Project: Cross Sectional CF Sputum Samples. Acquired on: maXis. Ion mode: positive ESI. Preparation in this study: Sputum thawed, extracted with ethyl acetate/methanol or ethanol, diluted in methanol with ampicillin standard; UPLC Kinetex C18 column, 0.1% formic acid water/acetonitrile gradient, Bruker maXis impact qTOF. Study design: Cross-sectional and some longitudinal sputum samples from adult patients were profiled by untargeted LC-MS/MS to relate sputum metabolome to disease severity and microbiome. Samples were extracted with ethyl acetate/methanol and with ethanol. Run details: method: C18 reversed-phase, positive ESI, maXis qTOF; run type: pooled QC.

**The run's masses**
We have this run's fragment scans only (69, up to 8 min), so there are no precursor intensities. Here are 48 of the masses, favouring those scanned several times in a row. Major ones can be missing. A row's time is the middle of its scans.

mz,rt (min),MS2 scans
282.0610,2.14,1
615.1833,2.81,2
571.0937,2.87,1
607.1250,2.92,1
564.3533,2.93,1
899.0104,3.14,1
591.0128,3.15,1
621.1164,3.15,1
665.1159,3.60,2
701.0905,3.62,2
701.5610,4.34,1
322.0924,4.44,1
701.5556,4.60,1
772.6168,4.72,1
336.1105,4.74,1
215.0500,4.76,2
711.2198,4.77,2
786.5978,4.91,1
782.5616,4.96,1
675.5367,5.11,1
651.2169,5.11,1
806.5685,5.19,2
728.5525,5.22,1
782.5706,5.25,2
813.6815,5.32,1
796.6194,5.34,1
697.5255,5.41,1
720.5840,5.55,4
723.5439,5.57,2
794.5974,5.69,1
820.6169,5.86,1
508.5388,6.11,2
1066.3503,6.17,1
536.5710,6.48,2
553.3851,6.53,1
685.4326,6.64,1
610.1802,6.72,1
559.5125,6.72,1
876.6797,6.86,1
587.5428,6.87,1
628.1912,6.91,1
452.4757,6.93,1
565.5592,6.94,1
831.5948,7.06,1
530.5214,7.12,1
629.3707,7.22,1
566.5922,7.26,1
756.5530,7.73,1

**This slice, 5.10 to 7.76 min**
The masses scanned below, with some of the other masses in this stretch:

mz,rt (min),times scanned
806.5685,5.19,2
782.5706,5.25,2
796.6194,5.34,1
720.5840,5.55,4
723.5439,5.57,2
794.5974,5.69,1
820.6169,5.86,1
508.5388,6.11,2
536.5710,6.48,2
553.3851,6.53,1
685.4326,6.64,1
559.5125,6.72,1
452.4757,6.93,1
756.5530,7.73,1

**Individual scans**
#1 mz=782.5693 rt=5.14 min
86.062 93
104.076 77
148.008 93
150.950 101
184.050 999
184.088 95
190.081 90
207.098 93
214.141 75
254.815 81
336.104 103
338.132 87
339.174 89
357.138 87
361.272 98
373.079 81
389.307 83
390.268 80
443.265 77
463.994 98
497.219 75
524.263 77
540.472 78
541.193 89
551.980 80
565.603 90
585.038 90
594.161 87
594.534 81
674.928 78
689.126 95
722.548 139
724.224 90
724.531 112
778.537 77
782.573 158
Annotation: Tentative composition C44H81NO8P+.
Peak assignments:
361.272 C23H37O3+
389.307 C25H41O3+
722.548 C42H77NO6P+ (C2H4O2 lost)
724.531 C41H75NO7P+ (C3H6O lost)
782.573 precursor

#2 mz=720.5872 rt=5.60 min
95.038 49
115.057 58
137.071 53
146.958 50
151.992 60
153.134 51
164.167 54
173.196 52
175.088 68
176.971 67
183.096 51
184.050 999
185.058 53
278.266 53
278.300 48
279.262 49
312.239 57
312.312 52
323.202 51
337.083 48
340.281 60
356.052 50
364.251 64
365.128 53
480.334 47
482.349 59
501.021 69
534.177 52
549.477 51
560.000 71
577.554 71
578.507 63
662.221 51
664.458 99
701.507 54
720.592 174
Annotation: Tentative composition C40H83NO7P+.
Peak assignments:
185.058 C5H14O5P+
364.251 C21H34NO4+
577.554 C38H73O3+
720.592 precursor

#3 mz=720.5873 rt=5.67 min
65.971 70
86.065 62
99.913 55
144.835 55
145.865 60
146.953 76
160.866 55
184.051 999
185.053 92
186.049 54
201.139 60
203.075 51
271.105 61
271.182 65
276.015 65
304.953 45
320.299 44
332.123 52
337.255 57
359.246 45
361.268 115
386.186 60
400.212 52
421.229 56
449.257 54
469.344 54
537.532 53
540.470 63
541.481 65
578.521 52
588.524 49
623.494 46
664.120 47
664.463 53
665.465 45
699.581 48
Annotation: Tentatively the lipid PC O-32:0 (C40H82NO7P, [M+H]+).
Peak assignments:
337.255 C24H33O+

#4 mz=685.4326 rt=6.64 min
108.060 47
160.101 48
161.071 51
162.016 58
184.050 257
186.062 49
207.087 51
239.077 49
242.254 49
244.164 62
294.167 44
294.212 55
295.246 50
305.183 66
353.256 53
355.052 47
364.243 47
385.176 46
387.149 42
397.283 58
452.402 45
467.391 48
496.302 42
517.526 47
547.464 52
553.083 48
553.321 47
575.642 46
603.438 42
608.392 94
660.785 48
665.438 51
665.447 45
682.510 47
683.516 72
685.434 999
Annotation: Ion formula C42H63NaO4P+; adduct and structure open. This ion alone may not settle the call.

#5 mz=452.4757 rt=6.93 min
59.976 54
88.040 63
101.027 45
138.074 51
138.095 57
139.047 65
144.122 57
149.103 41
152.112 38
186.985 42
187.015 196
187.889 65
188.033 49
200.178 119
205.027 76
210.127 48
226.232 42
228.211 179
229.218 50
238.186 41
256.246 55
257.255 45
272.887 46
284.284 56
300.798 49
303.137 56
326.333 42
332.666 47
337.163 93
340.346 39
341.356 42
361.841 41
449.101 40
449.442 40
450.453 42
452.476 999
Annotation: No confident match or formula.

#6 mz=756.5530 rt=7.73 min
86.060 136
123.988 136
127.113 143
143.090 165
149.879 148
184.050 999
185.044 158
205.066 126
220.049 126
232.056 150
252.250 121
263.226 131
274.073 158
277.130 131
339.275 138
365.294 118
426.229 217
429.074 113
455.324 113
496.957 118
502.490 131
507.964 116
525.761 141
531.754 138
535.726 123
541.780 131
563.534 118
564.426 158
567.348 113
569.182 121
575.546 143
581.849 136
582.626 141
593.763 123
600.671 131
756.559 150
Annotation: Tentatively the lipid PA 39:4 (C42H75O8P, [M+NH4]+).

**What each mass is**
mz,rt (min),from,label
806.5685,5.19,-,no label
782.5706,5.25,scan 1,tentatively C44H81NO8P+
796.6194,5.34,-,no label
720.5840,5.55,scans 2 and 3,"tentatively PC O-32:0, C40H82NO7P [M+H]+"
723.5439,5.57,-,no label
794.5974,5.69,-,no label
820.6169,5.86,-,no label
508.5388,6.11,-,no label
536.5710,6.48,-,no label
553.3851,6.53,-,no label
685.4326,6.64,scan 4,probably C42H63NaO4P+
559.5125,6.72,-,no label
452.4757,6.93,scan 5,no label
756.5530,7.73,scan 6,"tentatively PA 39:4, C42H75O8P [M+NH4]+"